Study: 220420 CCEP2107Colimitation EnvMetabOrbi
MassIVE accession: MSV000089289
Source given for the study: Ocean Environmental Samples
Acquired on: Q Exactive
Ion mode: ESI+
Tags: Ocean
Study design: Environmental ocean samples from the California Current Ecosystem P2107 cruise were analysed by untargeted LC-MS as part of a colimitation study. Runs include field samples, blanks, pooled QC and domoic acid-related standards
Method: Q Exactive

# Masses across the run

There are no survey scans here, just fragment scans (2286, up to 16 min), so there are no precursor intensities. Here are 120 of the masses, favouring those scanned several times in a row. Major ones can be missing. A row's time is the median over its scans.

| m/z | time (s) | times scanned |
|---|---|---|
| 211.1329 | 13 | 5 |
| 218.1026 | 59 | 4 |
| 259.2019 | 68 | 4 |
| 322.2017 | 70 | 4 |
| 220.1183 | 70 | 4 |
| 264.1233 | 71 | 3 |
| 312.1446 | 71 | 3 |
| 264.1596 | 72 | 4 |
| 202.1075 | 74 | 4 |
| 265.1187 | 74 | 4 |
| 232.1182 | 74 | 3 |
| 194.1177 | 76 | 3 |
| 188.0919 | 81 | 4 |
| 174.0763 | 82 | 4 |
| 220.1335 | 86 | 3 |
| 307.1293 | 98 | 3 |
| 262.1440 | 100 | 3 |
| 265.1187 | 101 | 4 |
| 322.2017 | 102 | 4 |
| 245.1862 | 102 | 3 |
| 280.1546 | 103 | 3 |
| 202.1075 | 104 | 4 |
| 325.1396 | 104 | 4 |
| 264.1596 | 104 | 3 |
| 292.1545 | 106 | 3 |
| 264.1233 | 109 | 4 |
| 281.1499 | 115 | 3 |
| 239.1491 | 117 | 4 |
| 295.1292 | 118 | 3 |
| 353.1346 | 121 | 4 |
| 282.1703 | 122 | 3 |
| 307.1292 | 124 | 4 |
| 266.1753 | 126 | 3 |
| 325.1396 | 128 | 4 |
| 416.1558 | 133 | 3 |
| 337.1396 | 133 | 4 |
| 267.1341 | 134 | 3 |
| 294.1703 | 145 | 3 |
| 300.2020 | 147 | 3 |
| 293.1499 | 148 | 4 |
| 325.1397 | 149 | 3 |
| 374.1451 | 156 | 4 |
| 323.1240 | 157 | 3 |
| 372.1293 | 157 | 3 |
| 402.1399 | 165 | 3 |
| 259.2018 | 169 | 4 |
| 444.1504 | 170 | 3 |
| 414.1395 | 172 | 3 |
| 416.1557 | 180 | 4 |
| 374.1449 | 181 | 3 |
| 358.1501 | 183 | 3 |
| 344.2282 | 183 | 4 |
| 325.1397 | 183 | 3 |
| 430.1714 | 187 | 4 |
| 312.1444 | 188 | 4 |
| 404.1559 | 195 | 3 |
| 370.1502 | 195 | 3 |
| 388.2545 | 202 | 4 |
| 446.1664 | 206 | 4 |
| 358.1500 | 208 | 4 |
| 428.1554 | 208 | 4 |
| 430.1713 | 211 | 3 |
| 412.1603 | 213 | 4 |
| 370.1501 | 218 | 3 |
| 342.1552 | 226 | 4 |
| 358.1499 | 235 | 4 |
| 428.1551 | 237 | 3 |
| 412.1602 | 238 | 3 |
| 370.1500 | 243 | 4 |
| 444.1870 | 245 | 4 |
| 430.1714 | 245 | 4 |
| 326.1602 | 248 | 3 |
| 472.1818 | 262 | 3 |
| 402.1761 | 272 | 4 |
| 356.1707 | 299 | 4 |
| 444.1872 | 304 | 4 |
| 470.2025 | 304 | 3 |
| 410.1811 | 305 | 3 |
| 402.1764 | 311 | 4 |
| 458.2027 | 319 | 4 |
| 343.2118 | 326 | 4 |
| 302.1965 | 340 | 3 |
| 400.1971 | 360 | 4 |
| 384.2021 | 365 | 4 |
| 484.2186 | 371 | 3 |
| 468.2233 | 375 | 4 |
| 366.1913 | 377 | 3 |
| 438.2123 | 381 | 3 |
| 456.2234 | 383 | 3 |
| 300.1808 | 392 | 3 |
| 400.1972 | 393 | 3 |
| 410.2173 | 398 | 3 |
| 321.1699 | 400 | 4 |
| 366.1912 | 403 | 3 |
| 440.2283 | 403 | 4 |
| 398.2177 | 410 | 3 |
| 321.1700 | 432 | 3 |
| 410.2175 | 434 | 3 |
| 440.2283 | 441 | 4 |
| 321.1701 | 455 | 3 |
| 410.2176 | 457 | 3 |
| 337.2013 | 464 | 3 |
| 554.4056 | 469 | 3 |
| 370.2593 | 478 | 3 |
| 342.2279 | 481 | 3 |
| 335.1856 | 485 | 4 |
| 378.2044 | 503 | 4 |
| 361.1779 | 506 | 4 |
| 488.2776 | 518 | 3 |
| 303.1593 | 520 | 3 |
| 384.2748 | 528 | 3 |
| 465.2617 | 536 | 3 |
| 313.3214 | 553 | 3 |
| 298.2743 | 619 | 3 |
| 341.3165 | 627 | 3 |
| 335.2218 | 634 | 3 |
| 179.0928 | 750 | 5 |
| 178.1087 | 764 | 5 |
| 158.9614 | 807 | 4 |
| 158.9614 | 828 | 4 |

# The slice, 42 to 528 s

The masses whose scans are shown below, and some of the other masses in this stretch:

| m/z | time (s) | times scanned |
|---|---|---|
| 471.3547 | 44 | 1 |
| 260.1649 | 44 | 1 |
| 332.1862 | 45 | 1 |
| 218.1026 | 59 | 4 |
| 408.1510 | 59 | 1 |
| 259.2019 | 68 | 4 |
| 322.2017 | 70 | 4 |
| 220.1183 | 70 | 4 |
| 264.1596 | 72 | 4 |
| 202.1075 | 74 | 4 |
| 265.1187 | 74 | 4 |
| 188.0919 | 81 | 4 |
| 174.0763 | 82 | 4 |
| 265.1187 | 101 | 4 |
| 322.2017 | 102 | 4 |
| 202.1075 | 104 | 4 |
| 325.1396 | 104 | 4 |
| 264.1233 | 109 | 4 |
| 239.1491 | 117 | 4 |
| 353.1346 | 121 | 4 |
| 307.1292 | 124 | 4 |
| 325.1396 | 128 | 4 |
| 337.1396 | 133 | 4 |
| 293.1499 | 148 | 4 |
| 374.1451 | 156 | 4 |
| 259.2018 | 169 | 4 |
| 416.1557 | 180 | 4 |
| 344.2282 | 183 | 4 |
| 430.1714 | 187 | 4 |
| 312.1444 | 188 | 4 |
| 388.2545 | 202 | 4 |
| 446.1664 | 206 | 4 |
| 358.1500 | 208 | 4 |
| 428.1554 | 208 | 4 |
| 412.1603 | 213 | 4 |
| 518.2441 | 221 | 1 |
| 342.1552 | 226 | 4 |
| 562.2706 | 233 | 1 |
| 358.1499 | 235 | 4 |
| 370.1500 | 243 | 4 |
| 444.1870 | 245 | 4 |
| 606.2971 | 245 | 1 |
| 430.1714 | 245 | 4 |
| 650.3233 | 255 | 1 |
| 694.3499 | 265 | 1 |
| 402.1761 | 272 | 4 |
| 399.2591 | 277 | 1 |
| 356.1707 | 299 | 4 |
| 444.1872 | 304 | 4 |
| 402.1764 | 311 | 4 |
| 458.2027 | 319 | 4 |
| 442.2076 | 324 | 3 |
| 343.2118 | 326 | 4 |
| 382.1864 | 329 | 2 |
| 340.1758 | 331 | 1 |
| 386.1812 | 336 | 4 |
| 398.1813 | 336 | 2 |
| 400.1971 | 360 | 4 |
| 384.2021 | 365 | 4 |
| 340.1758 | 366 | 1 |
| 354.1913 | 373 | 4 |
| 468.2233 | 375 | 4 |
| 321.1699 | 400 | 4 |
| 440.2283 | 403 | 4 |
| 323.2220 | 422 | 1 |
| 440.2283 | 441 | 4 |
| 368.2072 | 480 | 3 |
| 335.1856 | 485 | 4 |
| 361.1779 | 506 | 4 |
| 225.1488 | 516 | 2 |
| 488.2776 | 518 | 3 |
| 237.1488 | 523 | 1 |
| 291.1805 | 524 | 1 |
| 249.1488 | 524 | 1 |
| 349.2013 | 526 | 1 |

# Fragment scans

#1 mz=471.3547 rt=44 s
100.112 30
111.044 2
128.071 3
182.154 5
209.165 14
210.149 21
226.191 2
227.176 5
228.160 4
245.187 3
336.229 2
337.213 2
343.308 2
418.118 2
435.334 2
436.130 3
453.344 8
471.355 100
Tentatively NCCCCCCNC(=O)CCCCC(=O)NCCCCCCNC(=O)CCCCC(=O)O or a related isomer (C24H46N4O5, [M+H]+). (p = 0.52).
Peaks:
- 100.112 C6H14N+
- 111.044 C6H7O2+
- 128.071 C6H10NO2+
- 182.154 C11H20NO+
- 209.165 C12H21N2O+
- 210.149 C12H20NO2+
- 226.191 C12H24N3O+
- 227.176 C12H23N2O2+
- 228.160 C12H22NO3+
- 245.187 C12H25N2O3+
- 343.308 C18H39N4O2+
- 435.334 C24H43N4O3+ (loss of 2 H2O)
- 453.344 C24H45N4O4+ (loss of H2O)
- 471.355 C24H47N4O5+ (precursor)
Possible structures for C24H46N4O5 [M+H]+ (probability):
- NCCCCCCNC(=O)CCCCC(=O)NCCCCCCNC(=O)CCCCC(=O)O: 0.40
- not listed: 0.60

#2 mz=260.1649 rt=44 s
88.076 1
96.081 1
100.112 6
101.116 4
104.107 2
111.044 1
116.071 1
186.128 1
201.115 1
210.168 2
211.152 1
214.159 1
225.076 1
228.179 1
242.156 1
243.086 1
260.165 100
Ion formula probably C16H22NO2+. A better scan would help confirm this. (p = 0.75).
Peaks:
- 88.076 C4H10NO+
- 96.081 C6H10N+
- 100.112 C6H14N+
- 104.107 C5H14NO+
- 111.044 C6H7O2+
- 116.071 C5H10NO2+
- 186.128 C13H16N+ (loss of C3H6O2)
- 201.115 C13H15NO+•
- 214.159 C15H20N+ (loss of CH2O2)
- 260.165 C16H22NO2+ (precursor)

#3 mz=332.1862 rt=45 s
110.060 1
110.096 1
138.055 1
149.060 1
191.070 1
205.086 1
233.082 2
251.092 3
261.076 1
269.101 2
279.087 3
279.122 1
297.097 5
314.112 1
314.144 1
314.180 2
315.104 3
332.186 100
Ion formula probably C19H26NO4+. A better scan would help confirm this.

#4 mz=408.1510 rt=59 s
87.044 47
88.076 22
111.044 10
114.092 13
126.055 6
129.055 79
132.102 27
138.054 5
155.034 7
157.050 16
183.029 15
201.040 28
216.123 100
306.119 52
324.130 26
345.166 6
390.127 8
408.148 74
By mass alone: 157.050 C7H9O4+, 155.034 C7H7O4+, 132.102 C6H14NO2+, 129.055 C6H9O3+, 126.055 C6H8NO2+, 114.092 C6H12NO+, 111.044 C6H7O2+, 88.076 C4H10NO+, 87.044 C4H7O2+. Candidate ion formulas, none certain: C16H26NO11+ 0.44.

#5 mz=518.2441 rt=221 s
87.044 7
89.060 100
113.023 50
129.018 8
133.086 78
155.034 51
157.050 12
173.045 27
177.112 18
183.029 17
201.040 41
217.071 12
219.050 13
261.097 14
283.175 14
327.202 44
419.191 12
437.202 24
By mass alone: 173.045 C7H9O5+, 157.050 C7H9O4+, 155.034 C7H7O4+, 133.086 C6H13O3+, 129.018 C5H5O4+, 113.023 C5H5O3+, 89.060 C4H9O2+, 87.044 C4H7O2+. Commonly read as 133.086 (polyethylene glycol unit), 89.060 (polyethylene glycol unit), though other structures fit.

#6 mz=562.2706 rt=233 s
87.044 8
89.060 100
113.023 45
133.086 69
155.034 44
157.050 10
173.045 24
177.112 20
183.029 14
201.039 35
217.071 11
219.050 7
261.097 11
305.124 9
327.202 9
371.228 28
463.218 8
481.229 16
Candidate ion formulas, none certain: C22H44NO15+ 0.84. If right, neutral C22H40O15, [M+NH4]+. If C22H44NO15+: peaks explained: 481.229 C21H37O12+, 463.218 C21H35O11+, 371.228 C16H35O9+, 327.202 C14H31O8+, 305.124 C13H21O8+, 261.097 C11H17O7+, 219.050 C8H11O7+, 217.071 C9H13O6+, 201.039 C8H9O6+, 183.029 C8H7O5+, 177.112 C8H17O4+, 173.045 C7H9O5+, 157.050 C7H9O4+, 155.034 C7H7O4+, 133.086 C6H13O3+, 113.023 C5H5O3+, 89.060 C4H9O2+, 87.044 C4H7O2+.

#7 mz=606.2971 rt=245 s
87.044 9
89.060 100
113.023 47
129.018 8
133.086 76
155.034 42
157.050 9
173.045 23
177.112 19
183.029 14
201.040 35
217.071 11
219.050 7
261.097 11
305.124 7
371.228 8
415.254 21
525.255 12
Ion formula probably C24H48NO16+. Another ion of the same compound would help confirm this. (p = 0.51).
Peaks:
- 87.044 C4H7O2+
- 89.060 C4H9O2+
- 113.023 C5H5O3+
- 129.018 C5H5O4+
- 133.086 C6H13O3+
- 155.034 C7H7O4+
- 157.050 C7H9O4+
- 173.045 C7H9O5+
- 177.112 C8H17O4+
- 183.029 C8H7O5+
- 201.040 C8H9O6+
- 217.071 C9H13O6+
- 219.050 C8H11O7+
- 261.097 C11H17O7+
- 305.124 C13H21O8+
- 371.228 C16H35O9+
- 415.254 C18H39O10+
- 525.255 C23H41O13+

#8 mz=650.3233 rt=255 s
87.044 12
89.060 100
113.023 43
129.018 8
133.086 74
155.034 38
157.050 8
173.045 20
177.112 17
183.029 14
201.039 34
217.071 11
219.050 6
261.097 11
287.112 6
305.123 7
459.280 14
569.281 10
Candidate ion formulas, none certain: C26H52NO17+ 0.84. If right, neutral C26H48O17, [M+NH4]+. If C26H52NO17+: assigned product ions: 569.281 C25H45O14+, 459.280 C20H43O11+, 305.123 C13H21O8+, 287.112 C13H19O7+, 261.097 C11H17O7+, 219.050 C8H11O7+, 217.071 C9H13O6+, 201.039 C8H9O6+, 183.029 C8H7O5+, 177.112 C8H17O4+, 173.045 C7H9O5+, 157.050 C7H9O4+, 155.034 C7H7O4+, 133.086 C6H13O3+, 129.018 C5H5O4+, 113.023 C5H5O3+, 89.060 C4H9O2+, 87.044 C4H7O2+.

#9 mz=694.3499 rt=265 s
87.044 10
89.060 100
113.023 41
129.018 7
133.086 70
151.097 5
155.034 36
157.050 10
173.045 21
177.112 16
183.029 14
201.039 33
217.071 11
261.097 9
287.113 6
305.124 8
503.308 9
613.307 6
Candidate ion formulas, none certain: C28H56NO18+ 0.60. If right, neutral C28H52O18, [M+NH4]+. If C28H56NO18+: assigned ions: 613.307 C27H49O15+, 503.308 C22H47O12+, 305.124 C13H21O8+, 287.113 C13H19O7+, 261.097 C11H17O7+, 217.071 C9H13O6+, 201.039 C8H9O6+, 183.029 C8H7O5+, 177.112 C8H17O4+, 173.045 C7H9O5+, 157.050 C7H9O4+, 155.034 C7H7O4+, 151.097 C6H15O4+, 133.086 C6H13O3+, 129.018 C5H5O4+, 113.023 C5H5O3+, 89.060 C4H9O2+, 87.044 C4H7O2+.

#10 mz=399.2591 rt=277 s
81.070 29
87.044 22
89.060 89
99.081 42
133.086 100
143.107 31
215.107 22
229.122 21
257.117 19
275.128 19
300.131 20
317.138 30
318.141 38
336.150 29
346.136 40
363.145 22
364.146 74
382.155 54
C18H39O9+; most likely C18H38O9 as [M+H]+. No structure assigned. Some main peaks are unassigned, so the spectrum may be mixed.

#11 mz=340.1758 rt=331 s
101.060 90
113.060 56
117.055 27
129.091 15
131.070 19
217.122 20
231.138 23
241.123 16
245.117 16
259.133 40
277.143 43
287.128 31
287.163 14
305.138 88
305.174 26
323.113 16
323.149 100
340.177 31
Ion formula C17H26NO6+; adduct and structure open. (p = 1.00).
Peaks:
- 101.060 C5H9O2+
- 113.060 C6H9O2+
- 117.055 C5H9O3+
- 129.091 C7H13O2+
- 131.070 C6H11O3+
- 217.122 C14H17O2+
- 231.138 C15H19O2+
- 241.123 C16H17O2+
- 245.117 C15H17O3+
- 259.133 C16H19O3+
- 277.143 C16H21O4+ (loss of CH5NO2)
- 287.128 C17H19O4+ (loss of 2 H2O + NH3)
- 305.138 C17H21O5+ (loss of H2O + NH3)
- 323.149 C17H23O6+ (loss of NH3)
- 340.177 C17H26NO6+ (precursor)

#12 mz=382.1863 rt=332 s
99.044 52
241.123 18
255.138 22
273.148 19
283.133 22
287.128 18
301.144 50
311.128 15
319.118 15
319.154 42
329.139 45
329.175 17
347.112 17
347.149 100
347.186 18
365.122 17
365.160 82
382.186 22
C19H28NO7+; most likely C19H24O7 as [M+NH4]+. No structure assigned. (p = 0.97).
Peaks:
- 99.044 C5H7O2+
- 241.123 C16H17O2+
- 255.138 C17H19O2+
- 273.148 C17H21O3+
- 283.133 C18H19O3+
- 287.128 C17H19O4+
- 301.144 C18H21O4+
- 311.128 C19H19O4+
- 319.118 C17H19O6+
- 319.154 C18H23O5+ (loss of CH5NO2)
- 329.139 C19H21O5+ (loss of 2 H2O + NH3)
- 347.149 C19H23O6+ (loss of H2O + NH3)
- 365.160 C19H25O7+ (loss of NH3)
- 382.186 C19H28NO7+ (precursor)

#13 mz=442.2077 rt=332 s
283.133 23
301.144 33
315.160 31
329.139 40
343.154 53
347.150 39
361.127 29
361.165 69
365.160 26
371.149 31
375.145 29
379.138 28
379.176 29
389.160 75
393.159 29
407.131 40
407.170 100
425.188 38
C21H32NO9+; most likely C21H28O9 as [M+NH4]+. No structure assigned. (p = 0.99).
Peaks:
- 283.133 C18H19O3+
- 301.144 C18H21O4+
- 315.160 C19H23O4+
- 329.139 C19H21O5+
- 343.154 C20H23O5+
- 347.150 C19H23O6+
- 361.165 C20H25O6+
- 365.160 C19H25O7+ (loss of C2H7NO2)
- 371.149 C21H23O6+
- 375.145 C20H23O7+
- 379.176 C20H27O7+ (loss of CH5NO2)
- 389.160 C21H25O7+ (loss of 2 H2O + NH3)
- 407.170 C21H27O8+ (loss of H2O + NH3)

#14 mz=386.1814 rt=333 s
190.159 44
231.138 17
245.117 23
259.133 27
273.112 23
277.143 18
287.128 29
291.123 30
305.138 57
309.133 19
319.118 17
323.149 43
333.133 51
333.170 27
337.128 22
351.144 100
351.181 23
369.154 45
Ion formula C18H28NO8+; adduct and structure open. (p = 1.00).
Peaks:
- 190.159 C13H20N+
- 231.138 C15H19O2+
- 245.117 C15H17O3+
- 259.133 C16H19O3+
- 273.112 C16H17O4+
- 277.143 C16H21O4+
- 287.128 C17H19O4+
- 291.123 C16H19O5+
- 305.138 C17H21O5+
- 309.133 C16H21O6+ (loss of C2H7NO2)
- 319.118 C17H19O6+
- 323.149 C17H23O6+ (loss of CH5NO2)
- 333.133 C18H21O6+ (loss of 2 H2O + NH3)
- 337.128 C17H21O7+
- 351.144 C18H23O7+ (loss of H2O + NH3)

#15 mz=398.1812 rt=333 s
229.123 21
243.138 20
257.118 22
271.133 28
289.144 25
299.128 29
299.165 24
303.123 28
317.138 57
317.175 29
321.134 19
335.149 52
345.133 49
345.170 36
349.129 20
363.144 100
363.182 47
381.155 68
C19H28NO8+; most likely C19H24O8 as [M+NH4]+. No structure assigned. (p = 0.99).
Peaks:
- 229.123 C15H17O2+
- 243.138 C16H19O2+
- 257.118 C16H17O3+
- 271.133 C17H19O3+
- 289.144 C17H21O4+
- 299.128 C18H19O4+
- 303.123 C17H19O5+
- 317.138 C18H21O5+
- 321.134 C17H21O6+ (loss of C2H7NO2)
- 335.149 C18H23O6+ (loss of CH5NO2)
- 345.133 C19H21O6+ (loss of 2 H2O + NH3)
- 349.129 C18H21O7+
- 363.144 C19H23O7+ (loss of H2O + NH3)
- 381.155 C19H25O8+ (loss of NH3)

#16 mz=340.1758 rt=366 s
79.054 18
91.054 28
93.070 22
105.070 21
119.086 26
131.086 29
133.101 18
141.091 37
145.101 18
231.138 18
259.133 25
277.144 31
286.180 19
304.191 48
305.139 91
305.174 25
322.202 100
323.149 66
C17H26NO6+; most likely C17H22O6 as [M+NH4]+. No structure assigned. (p = 0.98).
Peaks:
- 79.054 C6H7+
- 91.054 C7H7+
- 93.070 C7H9+
- 105.070 C8H9+
- 119.086 C9H11+
- 131.086 C10H11+
- 133.101 C10H13+
- 141.091 C8H13O2+
- 145.101 C11H13+
- 231.138 C15H19O2+
- 259.133 C16H19O3+
- 277.144 C16H21O4+ (loss of CH5NO2)
- 305.139 C17H21O5+ (loss of H2O + NH3)
- 323.149 C17H23O6+ (loss of NH3)

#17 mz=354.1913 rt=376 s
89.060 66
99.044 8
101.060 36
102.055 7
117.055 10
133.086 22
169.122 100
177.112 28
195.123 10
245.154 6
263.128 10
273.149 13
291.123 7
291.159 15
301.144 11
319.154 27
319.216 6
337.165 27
Ion formula C18H28NO6+; adduct and structure open. (p = 0.99).
Peaks:
- 89.060 C4H9O2+
- 99.044 C5H7O2+
- 101.060 C5H9O2+
- 117.055 C5H9O3+
- 133.086 C6H13O3+
- 169.122 C10H17O2+
- 177.112 C8H17O4+
- 195.123 C8H19O5+
- 245.154 C16H21O2+
- 263.128 C15H19O4+ (loss of C3H9NO2)
- 273.149 C17H21O3+
- 291.123 C16H19O5+
- 291.159 C17H23O4+ (loss of CH5NO2)
- 301.144 C18H21O4+ (loss of 2 H2O + NH3)
- 319.154 C18H23O5+ (loss of H2O + NH3)
- 337.165 C18H25O6+ (loss of NH3)

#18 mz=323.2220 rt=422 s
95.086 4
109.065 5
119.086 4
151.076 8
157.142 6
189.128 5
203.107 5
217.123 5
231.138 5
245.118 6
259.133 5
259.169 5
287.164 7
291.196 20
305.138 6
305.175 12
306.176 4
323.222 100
Ion formula probably C19H31O4+. (p = 0.78).
Peaks:
- 95.086 C7H11+
- 109.065 C7H9O+
- 119.086 C9H11+
- 151.076 C9H11O2+
- 189.128 C13H17O+
- 259.169 C17H23O2+
- 291.196 C18H27O3+ (loss of CH4O)
- 323.222 C19H31O4+ (precursor)
Possible structures for C19H30O4 [M+H]+ (probability):
- CC12CCC(O)CC1=CC(O)C1C2CCC2(C)C(O)C(O)CC12: 0.21
- not listed: 0.79

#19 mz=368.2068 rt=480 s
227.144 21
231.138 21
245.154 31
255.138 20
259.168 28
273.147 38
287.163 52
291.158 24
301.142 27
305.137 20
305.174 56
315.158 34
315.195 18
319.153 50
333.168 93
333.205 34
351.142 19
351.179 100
Ion formula C19H30NO6+; adduct and structure open. A better scan would help confirm this.

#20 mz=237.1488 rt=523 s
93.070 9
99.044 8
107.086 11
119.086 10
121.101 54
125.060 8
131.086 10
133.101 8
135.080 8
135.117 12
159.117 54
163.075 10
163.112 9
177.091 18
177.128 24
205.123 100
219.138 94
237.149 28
C14H21O3+; most likely C14H20O3 as [M+H]+. No structure assigned. (p = 0.89).
Peaks:
- 93.070 C7H9+
- 99.044 C5H7O2+
- 107.086 C8H11+
- 119.086 C9H11+
- 121.101 C9H13+
- 125.060 C7H9O2+
- 131.086 C10H11+
- 133.101 C10H13+
- 135.080 C9H11O+
- 135.117 C10H15+
- 159.117 C12H15+ (loss of C2H6O3)
- 163.075 C10H11O2+ (loss of C4H10O)
- 163.112 C11H15O+ (loss of C3H6O2)
- 177.091 C11H13O2+ (loss of C3H8O)
- 177.128 C12H17O+ (loss of C2H4O2)
- 205.123 C13H17O2+ (loss of CH4O)
- 219.138 C14H19O2+ (loss of H2O)
- 237.149 C14H21O3+ (precursor)

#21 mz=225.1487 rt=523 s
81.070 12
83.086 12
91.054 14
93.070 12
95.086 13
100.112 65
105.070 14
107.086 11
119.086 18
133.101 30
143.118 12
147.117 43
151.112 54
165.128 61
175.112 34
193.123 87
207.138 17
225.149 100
Ion formula C13H21O3+; adduct and structure open. (p = 1.00).
Peaks:
- 81.070 C6H9+
- 83.086 C6H11+
- 91.054 C7H7+
- 93.070 C7H9+
- 95.086 C7H11+
- 105.070 C8H9+
- 107.086 C8H11+
- 119.086 C9H11+
- 133.101 C10H13+ (loss of C3H8O3)
- 147.117 C11H15+ (loss of C2H6O3)
- 151.112 C10H15O+ (loss of C3H6O2)
- 165.128 C11H17O+ (loss of C2H4O2)
- 175.112 C12H15O+
- 193.123 C12H17O2+ (loss of CH4O)
- 207.138 C13H19O2+ (loss of H2O)
- 225.149 C13H21O3+ (precursor)

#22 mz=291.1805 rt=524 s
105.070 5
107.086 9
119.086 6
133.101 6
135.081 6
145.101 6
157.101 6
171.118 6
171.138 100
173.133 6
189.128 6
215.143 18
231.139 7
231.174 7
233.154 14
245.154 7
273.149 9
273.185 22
Ion formula probably C14H27O6+. Another ion of the same compound would help confirm this. (p = 0.52).
Peaks:
- 105.070 C8H9+
- 107.086 C8H11+
- 119.086 C9H11+
- 133.101 C10H13+
- 135.081 C9H11O+
- 145.101 C11H13+
- 157.101 C12H13+
- 171.118 C13H15+
- 171.138 C10H19O2+
- 173.133 C13H17+
- 189.128 C13H17O+

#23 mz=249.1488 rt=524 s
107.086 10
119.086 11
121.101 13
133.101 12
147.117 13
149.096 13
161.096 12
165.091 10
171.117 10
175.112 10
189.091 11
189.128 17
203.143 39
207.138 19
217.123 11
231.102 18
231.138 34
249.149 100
Ion formula C15H21O3+; adduct and structure open. (p = 1.00). Class: Prenol lipids.
Peaks:
- 107.086 C8H11+
- 119.086 C9H11+
- 121.101 C9H13+
- 133.101 C10H13+
- 147.117 C11H15+
- 149.096 C10H13O+
- 161.096 C11H13O+ (loss of C4H8O2)
- 165.091 C10H13O2+ (loss of C5H8O)
- 171.117 C13H15+ (loss of C2H6O3)
- 175.112 C12H15O+ (loss of C3H6O2)
- 189.091 C12H13O2+ (loss of C3H8O)
- 189.128 C13H17O+ (loss of C2H4O2)
- 203.143 C14H19O+ (loss of CH2O2)
- 207.138 C13H19O2+ (loss of C2H2O)
- 217.123 C14H17O2+ (loss of CH4O)
- 231.138 C15H19O2+ (loss of H2O)
- 249.149 C15H21O3+ (precursor)

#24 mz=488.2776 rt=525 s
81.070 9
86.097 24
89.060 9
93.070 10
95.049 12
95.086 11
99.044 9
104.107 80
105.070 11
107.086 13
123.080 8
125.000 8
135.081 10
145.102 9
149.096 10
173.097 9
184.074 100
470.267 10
lysophosphatidylcholine; LPC 16:4; C24H42NO7P; [M+H]+.
Peaks:
- 81.070 C6H9+
- 86.097 C5H12N+
- 93.070 C7H9+
- 95.049 C6H7O+
- 95.086 C7H11+
- 99.044 C5H7O2+
- 104.107 C5H14NO+
- 105.070 C8H9+
- 107.086 C8H11+
- 123.080 C8H11O+
- 125.000 C2H6O4P+
- 135.081 C9H11O+
- 145.102 C11H13+
- 149.096 C10H13O+
- 173.097 C12H13O+
- 184.074 C5H15NO4P+
- 470.267 C24H41NO6P+ (loss of H2O)

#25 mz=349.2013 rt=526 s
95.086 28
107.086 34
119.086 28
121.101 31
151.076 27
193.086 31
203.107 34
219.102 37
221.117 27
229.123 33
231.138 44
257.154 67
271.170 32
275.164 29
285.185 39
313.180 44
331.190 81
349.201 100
Ion formula C20H29O5+; adduct and structure open. (p = 1.00).
Peaks:
- 95.086 C7H11+
- 107.086 C8H11+
- 119.086 C9H11+
- 121.101 C9H13+
- 151.076 C9H11O2+
- 193.086 C11H13O3+
- 203.107 C13H15O2+
- 219.102 C13H15O3+
- 221.117 C13H17O3+
- 229.123 C15H17O2+
- 231.138 C15H19O2+
- 257.154 C17H21O2+ (loss of C3H8O3)
- 271.170 C18H23O2+ (loss of C2H6O3)
- 275.164 C17H23O3+ (loss of C3H6O2)
- 285.185 C19H25O2+ (loss of CH2O2 + H2O)
- 313.180 C20H25O3+ (loss of 2 H2O)
- 331.190 C20H27O4+ (loss of H2O)
- 349.201 C20H29O5+ (precursor)

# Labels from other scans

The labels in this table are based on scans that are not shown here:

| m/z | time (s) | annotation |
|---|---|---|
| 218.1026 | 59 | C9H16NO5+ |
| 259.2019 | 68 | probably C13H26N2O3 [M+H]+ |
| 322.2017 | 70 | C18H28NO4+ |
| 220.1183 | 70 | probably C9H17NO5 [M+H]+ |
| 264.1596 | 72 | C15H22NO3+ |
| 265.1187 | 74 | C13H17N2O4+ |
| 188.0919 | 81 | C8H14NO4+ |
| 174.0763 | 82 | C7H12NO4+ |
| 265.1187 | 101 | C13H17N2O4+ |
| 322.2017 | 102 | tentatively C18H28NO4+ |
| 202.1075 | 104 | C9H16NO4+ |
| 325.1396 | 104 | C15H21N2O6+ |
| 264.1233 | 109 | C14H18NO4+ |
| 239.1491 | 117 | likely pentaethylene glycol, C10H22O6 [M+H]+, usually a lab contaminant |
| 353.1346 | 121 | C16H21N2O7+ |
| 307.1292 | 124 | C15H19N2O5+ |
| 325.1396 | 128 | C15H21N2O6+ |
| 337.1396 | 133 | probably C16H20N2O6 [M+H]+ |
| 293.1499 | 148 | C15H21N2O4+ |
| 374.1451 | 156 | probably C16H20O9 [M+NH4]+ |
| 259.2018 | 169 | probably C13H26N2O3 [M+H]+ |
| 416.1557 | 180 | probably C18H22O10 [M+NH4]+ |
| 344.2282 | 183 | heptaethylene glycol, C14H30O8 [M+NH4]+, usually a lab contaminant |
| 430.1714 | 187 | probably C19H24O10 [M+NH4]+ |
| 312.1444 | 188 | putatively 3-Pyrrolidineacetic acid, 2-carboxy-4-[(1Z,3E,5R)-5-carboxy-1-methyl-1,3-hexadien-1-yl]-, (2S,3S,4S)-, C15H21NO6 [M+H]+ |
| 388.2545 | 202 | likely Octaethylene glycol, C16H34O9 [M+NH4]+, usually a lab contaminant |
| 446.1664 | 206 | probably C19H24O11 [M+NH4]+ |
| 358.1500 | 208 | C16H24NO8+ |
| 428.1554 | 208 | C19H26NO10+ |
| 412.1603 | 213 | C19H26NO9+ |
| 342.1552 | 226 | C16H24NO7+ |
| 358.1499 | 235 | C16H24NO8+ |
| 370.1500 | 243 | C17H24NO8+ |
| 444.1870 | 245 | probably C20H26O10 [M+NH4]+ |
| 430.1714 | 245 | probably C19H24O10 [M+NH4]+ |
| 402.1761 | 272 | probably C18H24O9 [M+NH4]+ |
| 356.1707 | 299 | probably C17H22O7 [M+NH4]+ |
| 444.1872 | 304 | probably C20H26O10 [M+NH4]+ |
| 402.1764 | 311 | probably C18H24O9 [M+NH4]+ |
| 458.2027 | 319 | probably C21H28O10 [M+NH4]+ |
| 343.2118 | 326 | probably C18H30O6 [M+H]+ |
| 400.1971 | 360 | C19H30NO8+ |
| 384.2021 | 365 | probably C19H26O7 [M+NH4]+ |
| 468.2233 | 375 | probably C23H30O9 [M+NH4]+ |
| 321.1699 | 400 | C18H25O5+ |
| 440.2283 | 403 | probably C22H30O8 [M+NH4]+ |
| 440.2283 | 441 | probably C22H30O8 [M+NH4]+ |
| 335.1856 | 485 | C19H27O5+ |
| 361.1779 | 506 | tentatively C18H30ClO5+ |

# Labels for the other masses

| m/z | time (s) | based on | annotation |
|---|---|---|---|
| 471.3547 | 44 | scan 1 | tentatively NCCCCCCNC(=O)CCCCC(=O)NCCCCCCNC(=O)CCCCC(=O)O or an isomer, C24H46N4O5 [M+H]+, usually a lab contaminant |
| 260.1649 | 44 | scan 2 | tentatively C16H22NO2+ |
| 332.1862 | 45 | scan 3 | tentatively C19H26NO4+ |
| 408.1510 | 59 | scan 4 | unassigned |
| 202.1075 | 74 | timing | probably [M+H-H2O]+ of the molecule that gives 220.1183 (C9H17NO5) |
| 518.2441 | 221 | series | probably an ethoxylated polymer, one of a series 44.026 Da apart in neutral mass |
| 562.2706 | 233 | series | probably an ethoxylated polymer, one of a series 44.026 Da apart in neutral mass |
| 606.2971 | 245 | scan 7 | tentatively C24H48NO16+, in a PEG-type series, so probably a contaminant |
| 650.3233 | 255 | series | probably an ethoxylated polymer, one of a series 44.026 Da apart in neutral mass |
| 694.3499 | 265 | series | probably an ethoxylated polymer, one of a series 44.026 Da apart in neutral mass |
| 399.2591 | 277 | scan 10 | probably C18H38O9 [M+H]+ (the spectrum may be mixed) |
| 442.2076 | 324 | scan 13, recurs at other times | probably C21H28O9 [M+NH4]+ (perhaps background, or a peak's tail) |
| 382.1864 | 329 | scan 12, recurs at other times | probably C19H24O7 [M+NH4]+ (perhaps background, or a peak's tail) |
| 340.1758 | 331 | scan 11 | C17H26NO6+ |
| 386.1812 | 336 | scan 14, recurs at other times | C18H28NO8+ (perhaps background, or a peak's tail) |
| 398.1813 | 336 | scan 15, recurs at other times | probably C19H24O8 [M+NH4]+ (perhaps background, or a peak's tail) |
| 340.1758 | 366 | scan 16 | probably C17H22O6 [M+NH4]+ |
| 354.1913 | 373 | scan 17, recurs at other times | C18H28NO6+ (perhaps background, or a peak's tail) |
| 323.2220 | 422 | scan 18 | tentatively C19H31O4+ |
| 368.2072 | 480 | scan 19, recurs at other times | probably C19H30NO6+ (perhaps background, or a peak's tail) |
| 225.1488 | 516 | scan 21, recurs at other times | C13H21O3+ (perhaps background, or a peak's tail) |
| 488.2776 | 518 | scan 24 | LPC 16:4, C24H42NO7P [M+H]+ |
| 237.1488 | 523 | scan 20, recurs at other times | probably C14H20O3 [M+H]+ (perhaps background, or a peak's tail) |
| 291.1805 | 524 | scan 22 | tentatively C14H27O6+ |
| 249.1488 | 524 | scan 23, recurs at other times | C15H21O3+ (perhaps background, or a peak's tail) |
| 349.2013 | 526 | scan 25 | C20H29O5+ |

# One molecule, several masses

- At 70 s, 2 masses probably come from one molecule, C9H17NO5: 220.1183 [M+H]+ and 202.1075 [M+H-H2O]+.